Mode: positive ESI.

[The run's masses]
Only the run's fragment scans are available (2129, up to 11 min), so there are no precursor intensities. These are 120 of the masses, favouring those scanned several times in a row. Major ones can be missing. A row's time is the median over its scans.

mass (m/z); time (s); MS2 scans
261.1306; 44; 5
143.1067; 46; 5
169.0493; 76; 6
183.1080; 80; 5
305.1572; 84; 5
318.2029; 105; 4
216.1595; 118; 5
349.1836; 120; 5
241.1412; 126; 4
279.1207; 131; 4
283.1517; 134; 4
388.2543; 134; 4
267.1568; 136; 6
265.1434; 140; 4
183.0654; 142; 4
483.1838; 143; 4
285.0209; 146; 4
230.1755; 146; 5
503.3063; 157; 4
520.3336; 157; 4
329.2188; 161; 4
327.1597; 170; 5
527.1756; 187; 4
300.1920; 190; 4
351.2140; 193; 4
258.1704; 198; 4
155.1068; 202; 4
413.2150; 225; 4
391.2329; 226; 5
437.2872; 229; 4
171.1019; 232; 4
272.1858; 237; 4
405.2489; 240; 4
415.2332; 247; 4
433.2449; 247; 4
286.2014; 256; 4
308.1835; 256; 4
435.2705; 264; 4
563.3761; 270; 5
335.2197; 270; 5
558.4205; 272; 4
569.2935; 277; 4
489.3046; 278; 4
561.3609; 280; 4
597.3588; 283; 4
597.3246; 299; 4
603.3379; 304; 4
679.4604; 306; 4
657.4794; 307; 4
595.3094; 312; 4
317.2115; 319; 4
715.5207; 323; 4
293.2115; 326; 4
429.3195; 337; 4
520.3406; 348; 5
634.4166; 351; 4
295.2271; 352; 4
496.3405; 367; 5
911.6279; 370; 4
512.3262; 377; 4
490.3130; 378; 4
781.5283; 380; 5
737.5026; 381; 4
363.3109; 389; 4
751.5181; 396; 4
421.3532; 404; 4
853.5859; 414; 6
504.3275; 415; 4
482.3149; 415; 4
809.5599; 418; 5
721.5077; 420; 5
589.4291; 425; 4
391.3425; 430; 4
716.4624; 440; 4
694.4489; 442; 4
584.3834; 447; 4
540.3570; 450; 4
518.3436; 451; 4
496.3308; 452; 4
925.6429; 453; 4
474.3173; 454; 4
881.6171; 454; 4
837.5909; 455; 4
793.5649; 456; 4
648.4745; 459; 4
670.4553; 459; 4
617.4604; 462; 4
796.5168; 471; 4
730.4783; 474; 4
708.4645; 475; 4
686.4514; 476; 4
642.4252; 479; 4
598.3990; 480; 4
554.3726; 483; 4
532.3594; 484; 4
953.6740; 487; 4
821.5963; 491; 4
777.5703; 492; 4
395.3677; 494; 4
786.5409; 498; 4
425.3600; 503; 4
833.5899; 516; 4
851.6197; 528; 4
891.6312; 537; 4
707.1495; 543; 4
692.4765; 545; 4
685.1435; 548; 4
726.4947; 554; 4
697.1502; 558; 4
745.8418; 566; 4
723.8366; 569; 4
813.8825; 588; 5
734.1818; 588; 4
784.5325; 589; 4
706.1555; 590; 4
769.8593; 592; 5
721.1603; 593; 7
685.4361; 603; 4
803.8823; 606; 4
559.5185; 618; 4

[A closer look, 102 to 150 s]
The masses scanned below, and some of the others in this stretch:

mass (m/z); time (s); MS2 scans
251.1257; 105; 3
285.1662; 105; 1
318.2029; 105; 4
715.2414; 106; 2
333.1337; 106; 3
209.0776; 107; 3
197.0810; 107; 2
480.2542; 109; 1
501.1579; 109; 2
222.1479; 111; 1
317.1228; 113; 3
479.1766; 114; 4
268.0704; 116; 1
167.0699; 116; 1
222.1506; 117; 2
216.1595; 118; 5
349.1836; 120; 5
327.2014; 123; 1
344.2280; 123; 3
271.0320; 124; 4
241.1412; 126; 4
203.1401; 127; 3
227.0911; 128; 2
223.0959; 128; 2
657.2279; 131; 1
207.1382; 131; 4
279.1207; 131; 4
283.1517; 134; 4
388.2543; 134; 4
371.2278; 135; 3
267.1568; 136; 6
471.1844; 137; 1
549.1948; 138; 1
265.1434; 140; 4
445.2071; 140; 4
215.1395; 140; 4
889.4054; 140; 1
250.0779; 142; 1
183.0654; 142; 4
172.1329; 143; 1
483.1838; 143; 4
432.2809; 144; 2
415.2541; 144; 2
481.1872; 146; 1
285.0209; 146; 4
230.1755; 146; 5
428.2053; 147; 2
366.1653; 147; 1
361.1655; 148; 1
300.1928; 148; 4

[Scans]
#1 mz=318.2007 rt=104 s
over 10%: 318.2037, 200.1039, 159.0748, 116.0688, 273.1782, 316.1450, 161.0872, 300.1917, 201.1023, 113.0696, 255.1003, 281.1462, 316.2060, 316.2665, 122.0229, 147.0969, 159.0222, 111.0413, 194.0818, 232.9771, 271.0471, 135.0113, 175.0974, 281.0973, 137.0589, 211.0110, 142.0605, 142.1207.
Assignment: Mass differences fit CH3NO to 273.1782. Fragments with one fitting formula: 142.0605 C5H8N3O2+. Formula: undetermined. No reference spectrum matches.

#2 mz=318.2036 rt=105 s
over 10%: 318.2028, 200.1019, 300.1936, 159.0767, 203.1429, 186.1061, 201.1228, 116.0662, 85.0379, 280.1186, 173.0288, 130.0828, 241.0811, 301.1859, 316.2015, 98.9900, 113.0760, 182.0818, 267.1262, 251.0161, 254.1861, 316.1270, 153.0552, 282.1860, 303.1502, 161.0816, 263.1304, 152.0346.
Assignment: Mass differences fit H2O to 300.1936, CH2O2 + H2O to 254.1861. Formula: undetermined. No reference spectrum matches.

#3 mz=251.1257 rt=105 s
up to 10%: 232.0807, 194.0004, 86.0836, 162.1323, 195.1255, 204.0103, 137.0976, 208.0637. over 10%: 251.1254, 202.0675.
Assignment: Best ion formula, uncertain: C12H20NaO4+. A better scan would help confirm this.

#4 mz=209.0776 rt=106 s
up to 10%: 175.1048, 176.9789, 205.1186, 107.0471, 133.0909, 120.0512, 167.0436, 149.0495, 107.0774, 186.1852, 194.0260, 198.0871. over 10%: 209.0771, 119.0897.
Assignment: Best ion formula, uncertain: C9H14NaO4+. A better scan would help confirm this.

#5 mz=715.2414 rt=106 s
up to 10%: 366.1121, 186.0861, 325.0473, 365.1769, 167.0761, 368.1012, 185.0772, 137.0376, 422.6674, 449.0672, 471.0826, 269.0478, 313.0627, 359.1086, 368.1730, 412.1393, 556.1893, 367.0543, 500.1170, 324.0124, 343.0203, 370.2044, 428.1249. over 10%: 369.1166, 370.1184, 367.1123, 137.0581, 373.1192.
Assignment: Best ion formula, uncertain: C32H43O18+. A better scan would help confirm this. (p = 0.68)

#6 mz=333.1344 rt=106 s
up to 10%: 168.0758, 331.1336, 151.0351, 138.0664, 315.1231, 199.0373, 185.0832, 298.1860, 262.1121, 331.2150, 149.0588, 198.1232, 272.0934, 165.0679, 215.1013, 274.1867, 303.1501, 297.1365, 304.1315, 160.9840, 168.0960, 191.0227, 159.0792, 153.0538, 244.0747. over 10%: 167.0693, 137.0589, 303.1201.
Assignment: Best ion formula, uncertain: C18H21O6+. (p = 0.53)

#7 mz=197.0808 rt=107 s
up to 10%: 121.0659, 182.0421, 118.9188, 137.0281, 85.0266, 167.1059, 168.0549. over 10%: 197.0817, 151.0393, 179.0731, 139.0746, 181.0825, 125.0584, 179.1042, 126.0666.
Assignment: Mass differences fit C2H6O to 151.0393. Likely formula C10H12O4 ([M+H]+, ion C10H13O4+).

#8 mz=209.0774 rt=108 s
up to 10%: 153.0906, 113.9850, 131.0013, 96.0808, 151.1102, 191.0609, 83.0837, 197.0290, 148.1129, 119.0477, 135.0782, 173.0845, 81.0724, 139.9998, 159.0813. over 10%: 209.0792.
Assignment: Best ion formula, uncertain: C9H14NaO4+. A better scan would help confirm this.

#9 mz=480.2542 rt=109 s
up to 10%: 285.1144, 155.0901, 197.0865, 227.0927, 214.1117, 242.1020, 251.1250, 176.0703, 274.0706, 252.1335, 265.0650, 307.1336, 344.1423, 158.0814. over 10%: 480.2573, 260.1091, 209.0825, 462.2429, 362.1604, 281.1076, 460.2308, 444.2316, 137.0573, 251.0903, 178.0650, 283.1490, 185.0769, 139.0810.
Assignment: Mass differences fit H2O to 462.2429, 2 H2O to 444.2316. Fragments with one fitting formula: 158.0814 C7H12NO3+. Formula: undetermined. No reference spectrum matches.

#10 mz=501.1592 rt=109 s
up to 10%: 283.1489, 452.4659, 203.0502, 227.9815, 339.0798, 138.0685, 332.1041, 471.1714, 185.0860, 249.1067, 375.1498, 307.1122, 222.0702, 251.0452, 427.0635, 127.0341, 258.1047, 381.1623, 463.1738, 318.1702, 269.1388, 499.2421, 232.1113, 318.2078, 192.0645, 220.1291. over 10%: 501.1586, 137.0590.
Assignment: Best ion formula, uncertain: C20H30NaO13+. A better scan would help confirm this.

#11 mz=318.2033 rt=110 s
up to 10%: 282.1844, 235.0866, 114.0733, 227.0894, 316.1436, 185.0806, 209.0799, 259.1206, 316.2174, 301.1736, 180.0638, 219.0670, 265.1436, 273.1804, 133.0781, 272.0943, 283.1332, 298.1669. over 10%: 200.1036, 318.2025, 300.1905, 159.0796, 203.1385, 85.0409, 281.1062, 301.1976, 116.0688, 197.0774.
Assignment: Tentative formulas, best first: C14H28N3O5+, score 0.42. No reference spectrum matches.

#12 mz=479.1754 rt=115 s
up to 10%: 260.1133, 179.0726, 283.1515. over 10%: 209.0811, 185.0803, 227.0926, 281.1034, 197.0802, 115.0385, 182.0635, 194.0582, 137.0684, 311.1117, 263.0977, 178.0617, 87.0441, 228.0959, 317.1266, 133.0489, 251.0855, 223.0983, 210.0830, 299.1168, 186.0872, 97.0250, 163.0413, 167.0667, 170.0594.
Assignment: Likely Kelampayoside A, COc1cc(OC2OC(COC3OCC(O)(CO)C3O)C(O)C(O)C2O)cc(OC)c1OC or a close isomer (C20H30O13, [M+H]+). (p = 0.86).
Ranked candidates for C20H30O13 [M+H]+: 23% Kelampayoside A, COc1cc(OC2OC(COC3OCC(O)(CO)C3O)C(O)C(O)C2O)cc(OC)c1OC; 3% COc1cc(OC2OC(COC3OCC(O)C(O)C3O)C(O)C(O)C2O)cc(OC)c1OC; 74% not listed

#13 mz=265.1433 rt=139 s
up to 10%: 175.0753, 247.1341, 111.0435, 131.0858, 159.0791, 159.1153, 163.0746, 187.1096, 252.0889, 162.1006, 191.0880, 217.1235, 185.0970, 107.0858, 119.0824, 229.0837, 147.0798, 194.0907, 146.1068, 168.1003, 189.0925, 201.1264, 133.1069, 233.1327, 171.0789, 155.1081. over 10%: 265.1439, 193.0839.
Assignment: Mass differences fit CH2O2 + H2O to 201.1264. Ion formula C15H21O4+; adduct and structure open.

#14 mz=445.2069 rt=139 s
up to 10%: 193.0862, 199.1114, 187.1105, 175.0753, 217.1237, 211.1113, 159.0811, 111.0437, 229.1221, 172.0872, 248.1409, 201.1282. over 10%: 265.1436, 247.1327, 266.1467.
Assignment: Level 2: C21H32O10 | [M+H]+ | O1CC2(C)CC(OC3OC(CO)C(O)C(O)C3O)CC1(C)C2(O)C=CC(C)=CC(=O)O Regioisomers cannot be ruled out by MS2.

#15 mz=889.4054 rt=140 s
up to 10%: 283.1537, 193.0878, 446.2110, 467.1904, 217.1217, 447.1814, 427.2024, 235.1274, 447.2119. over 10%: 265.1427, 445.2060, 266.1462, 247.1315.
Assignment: Elutes with scan 14, and together they fit one molecule, C21H32O10, as [M+H]+ there and [2M+H]+ here. That would make the ion C42H65O20+.

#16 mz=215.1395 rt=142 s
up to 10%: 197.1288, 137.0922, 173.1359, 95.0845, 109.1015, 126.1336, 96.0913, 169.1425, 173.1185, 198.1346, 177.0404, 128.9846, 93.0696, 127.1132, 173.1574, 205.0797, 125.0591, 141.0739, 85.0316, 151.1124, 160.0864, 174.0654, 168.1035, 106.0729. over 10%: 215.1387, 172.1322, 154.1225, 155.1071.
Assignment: Mass differences fit H2O to 197.1288, C6H6 to 137.0922. Likely Dethiobiotin, CC1NC(=O)NC1CCCCCC(=O)O (C10H18N2O3, [M+H]+). (p = 0.71).
Ranked candidates for C10H18N2O3 [M+H]+: 71% Dethiobiotin, CC1NC(=O)NC1CCCCCC(=O)O; 29% not listed

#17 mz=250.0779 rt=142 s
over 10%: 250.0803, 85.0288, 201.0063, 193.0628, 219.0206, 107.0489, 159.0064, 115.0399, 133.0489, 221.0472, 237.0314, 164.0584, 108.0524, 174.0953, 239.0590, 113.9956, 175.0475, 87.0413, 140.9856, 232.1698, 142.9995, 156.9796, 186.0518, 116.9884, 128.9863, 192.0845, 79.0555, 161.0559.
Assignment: Formula: undetermined. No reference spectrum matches.

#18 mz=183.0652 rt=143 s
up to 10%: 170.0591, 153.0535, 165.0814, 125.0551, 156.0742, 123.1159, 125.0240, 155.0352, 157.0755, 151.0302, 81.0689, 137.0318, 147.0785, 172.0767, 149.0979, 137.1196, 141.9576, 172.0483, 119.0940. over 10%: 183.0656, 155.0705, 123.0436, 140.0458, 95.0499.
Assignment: Mass differences fit CO to 155.0705, C2H4O2 to 123.0436. Likely formula C9H10O4 ([M+H]+, ion C9H11O4+). A better scan would help confirm this. (p = 0.92).
Ranked candidates for C9H10O4 [M+H]+: 26% Syringaldehyde, COc1cc(C=O)cc(OC)c1O; 3% 5-hydroxy-2,4-dimethoxybenzaldehyde, COc1cc(OC)c(C=O)cc1O; 3% 4-hydroxy-2,5-dimethoxybenzaldehyde, COc1cc(C=O)c(OC)cc1O; 68% not listed

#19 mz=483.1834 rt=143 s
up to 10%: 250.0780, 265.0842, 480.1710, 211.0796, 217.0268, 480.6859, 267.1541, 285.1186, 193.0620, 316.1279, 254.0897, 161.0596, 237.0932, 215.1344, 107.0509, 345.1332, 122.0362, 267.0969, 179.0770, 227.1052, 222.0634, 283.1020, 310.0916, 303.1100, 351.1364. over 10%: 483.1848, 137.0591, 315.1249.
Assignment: [M+Na]+ of C21H32O11; a weak lead is CC(CCc1ccc(O)cc1)OC1OC(COC2OCC(O)(CO)C2O)C(O)C(O)C1O or something close to it. This ion alone may not settle the call. (p = 0.67)

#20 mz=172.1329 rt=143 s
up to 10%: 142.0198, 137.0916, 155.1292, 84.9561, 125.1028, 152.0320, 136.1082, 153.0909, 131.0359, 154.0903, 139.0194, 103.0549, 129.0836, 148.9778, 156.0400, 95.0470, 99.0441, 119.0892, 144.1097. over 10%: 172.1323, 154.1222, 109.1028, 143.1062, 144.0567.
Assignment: Mass differences fit H2O to 154.1222. Likely formula C9H17NO2 ([M+H]+, ion C9H18NO2+).

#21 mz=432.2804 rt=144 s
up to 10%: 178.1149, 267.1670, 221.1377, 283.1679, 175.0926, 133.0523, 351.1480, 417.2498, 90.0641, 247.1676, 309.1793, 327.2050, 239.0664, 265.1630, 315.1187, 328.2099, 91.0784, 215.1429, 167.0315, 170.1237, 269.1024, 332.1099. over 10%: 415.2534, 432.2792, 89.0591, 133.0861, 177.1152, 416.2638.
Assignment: Mass differences fit NH3 to 415.2534. Likely Nonaethylene glycol, OCCOCCOCCOCCOCCOCCOCCOCCOCCO (C18H38O10, [M+NH4]+). (p = 0.83). Likely class: Organooxygen compounds.
Ranked candidates for C18H38O10 [M+NH4]+: 83% Nonaethylene glycol, OCCOCCOCCOCCOCCOCCOCCOCCOCCO; 17% not listed

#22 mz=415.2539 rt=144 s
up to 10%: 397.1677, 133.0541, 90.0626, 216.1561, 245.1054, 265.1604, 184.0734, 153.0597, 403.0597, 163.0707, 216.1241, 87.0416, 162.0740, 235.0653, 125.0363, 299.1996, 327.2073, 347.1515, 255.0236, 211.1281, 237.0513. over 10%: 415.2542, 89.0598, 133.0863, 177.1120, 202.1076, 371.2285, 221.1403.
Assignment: Comes out with scan 21, and the two masses fit one molecule, C18H38O10, as [M+NH4]+ there and [M+H]+ here. Likely Nonaethylene glycol, OCCOCCOCCOCCOCCOCCOCCOCCOCCO (C18H38O10, [M+H]+). (p = 0.83). Likely class: Organooxygen compounds.
Ranked candidates for C18H38O10 [M+H]+: 83% Nonaethylene glycol, OCCOCCOCCOCCOCCOCCOCCOCCOCCO; 5% OCCOCCOCCOCC(COCCO)COCCOCCOCCO; 12% not listed

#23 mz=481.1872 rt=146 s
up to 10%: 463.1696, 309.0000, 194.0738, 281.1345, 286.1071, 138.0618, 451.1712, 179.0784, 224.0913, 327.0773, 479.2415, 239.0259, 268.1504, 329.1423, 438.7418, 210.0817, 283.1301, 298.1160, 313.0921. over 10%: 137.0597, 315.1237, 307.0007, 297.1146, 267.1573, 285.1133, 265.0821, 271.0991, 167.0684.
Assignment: Best ion formula, uncertain: C27H29O8+. A better scan would help confirm this.

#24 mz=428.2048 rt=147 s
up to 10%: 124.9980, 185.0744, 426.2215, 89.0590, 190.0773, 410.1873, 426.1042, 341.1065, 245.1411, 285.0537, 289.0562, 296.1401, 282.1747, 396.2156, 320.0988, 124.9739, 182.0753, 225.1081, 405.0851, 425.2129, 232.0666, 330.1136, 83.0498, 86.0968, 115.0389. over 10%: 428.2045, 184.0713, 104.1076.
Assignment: Best ion formula, uncertain: C17H35NO9P+.

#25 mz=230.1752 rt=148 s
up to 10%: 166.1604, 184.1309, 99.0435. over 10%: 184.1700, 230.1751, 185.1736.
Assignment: Mass differences fit CH2O2 to 184.1700. Likely formula C12H23NO3 ([M+H]+, ion C12H24NO3+). A better scan would help confirm this. (p = 0.92)

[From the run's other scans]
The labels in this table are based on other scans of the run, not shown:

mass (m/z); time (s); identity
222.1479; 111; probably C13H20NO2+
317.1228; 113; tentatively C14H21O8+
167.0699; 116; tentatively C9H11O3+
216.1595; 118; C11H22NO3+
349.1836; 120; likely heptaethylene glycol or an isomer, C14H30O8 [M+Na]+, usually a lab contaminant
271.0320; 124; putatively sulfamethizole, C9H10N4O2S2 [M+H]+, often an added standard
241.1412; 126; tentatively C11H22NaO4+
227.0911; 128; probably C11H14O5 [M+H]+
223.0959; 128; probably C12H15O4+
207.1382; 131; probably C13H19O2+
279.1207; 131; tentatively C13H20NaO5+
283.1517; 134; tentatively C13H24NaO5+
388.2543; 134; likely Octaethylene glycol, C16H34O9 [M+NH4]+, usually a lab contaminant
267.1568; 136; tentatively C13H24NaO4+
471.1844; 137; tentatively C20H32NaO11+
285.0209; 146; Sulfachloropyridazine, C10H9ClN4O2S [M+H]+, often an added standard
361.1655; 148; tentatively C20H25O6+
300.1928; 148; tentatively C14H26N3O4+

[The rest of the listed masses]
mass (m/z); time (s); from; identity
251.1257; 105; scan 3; tentatively C12H20NaO4+
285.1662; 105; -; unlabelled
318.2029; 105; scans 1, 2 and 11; unlabelled
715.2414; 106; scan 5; tentatively C32H43O18+
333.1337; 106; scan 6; tentatively C18H21O6+
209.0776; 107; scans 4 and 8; tentatively C9H14NaO4+
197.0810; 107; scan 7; probably C10H12O4 [M+H]+
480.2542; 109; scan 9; unlabelled
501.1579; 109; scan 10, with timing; probably [M+Na]+ of the molecule that gives 479.1766 (likely Kelampayoside A or an isomer)
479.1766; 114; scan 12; likely Kelampayoside A or an isomer, C20H30O13 [M+H]+
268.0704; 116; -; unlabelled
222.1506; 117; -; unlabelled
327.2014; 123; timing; probably [M+H]+ of the molecule that gives 349.1836 (likely heptaethylene glycol or an isomer), usually a lab contaminant
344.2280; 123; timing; probably [M+NH4]+ of the molecule that gives 349.1836 (likely heptaethylene glycol or an isomer), usually a lab contaminant
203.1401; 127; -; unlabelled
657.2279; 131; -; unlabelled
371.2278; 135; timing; probably [M+H]+ of the molecule that gives 388.2543 (likely Octaethylene glycol), usually a lab contaminant
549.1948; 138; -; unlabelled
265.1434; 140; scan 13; probably C15H21O4+
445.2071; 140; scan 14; putatively CC(C=CC1(O)C2(C)COC1(C)CC(OC1OC(CO)C(O)C(O)C1O)C2)=CC(=O)O or an isomer, C21H32O10 [M+H]+
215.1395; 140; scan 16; likely Dethiobiotin, C10H18N2O3 [M+H]+
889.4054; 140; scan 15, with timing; probably [2M+H]+ of the molecule that gives 445.2071 (C21H32O10)
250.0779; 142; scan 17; unlabelled
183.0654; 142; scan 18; probably C9H10O4 [M+H]+
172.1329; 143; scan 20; probably C9H17NO2 [M+H]+
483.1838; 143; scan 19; tentatively CC(CCc1ccc(O)cc1)OC1OC(COC2OCC(O)(CO)C2O)C(O)C(O)C1O or an isomer, C21H32O11 [M+Na]+
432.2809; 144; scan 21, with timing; probably [M+NH4]+ of the molecule that gives 415.2541 (likely Nonaethylene glycol), usually a lab contaminant
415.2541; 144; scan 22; likely Nonaethylene glycol, C18H38O10 [M+H]+, usually a lab contaminant
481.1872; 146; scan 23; tentatively C27H29O8+
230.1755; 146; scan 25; probably C12H23NO3 [M+H]+
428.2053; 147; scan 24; tentatively C17H35NO9P+
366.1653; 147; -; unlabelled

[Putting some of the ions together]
- At 114 s, 2 masses probably come from one molecule, likely Kelampayoside A or an isomer (C20H30O13): 479.1766 [M+H]+ and 501.1579 [M+Na]+.
- At 120 s, 3 masses probably come from one molecule, likely heptaethylene glycol or an isomer (C14H30O8), usually a lab contaminant: 349.1836 [M+Na]+, 327.2014 [M+H]+ and 344.2280 [M+NH4]+.
- At 134 s, 2 masses probably come from one molecule, likely Octaethylene glycol (C16H34O9), usually a lab contaminant: 388.2543 [M+NH4]+ and 371.2278 [M+H]+.
- At 140 s, 2 masses probably come from one molecule, putatively CC(C=CC1(O)C2(C)COC1(C)CC(OC1OC(CO)C(O)C(O)C1O)C2)=CC(=O)O or an isomer (C21H32O10): 445.2071 [M+H]+ and 889.4054 [2M+H]+.
- At 144 s, 2 masses probably come from one molecule, likely Nonaethylene glycol (C18H38O10), usually a lab contaminant: 415.2541 [M+H]+ and 432.2809 [M+NH4]+.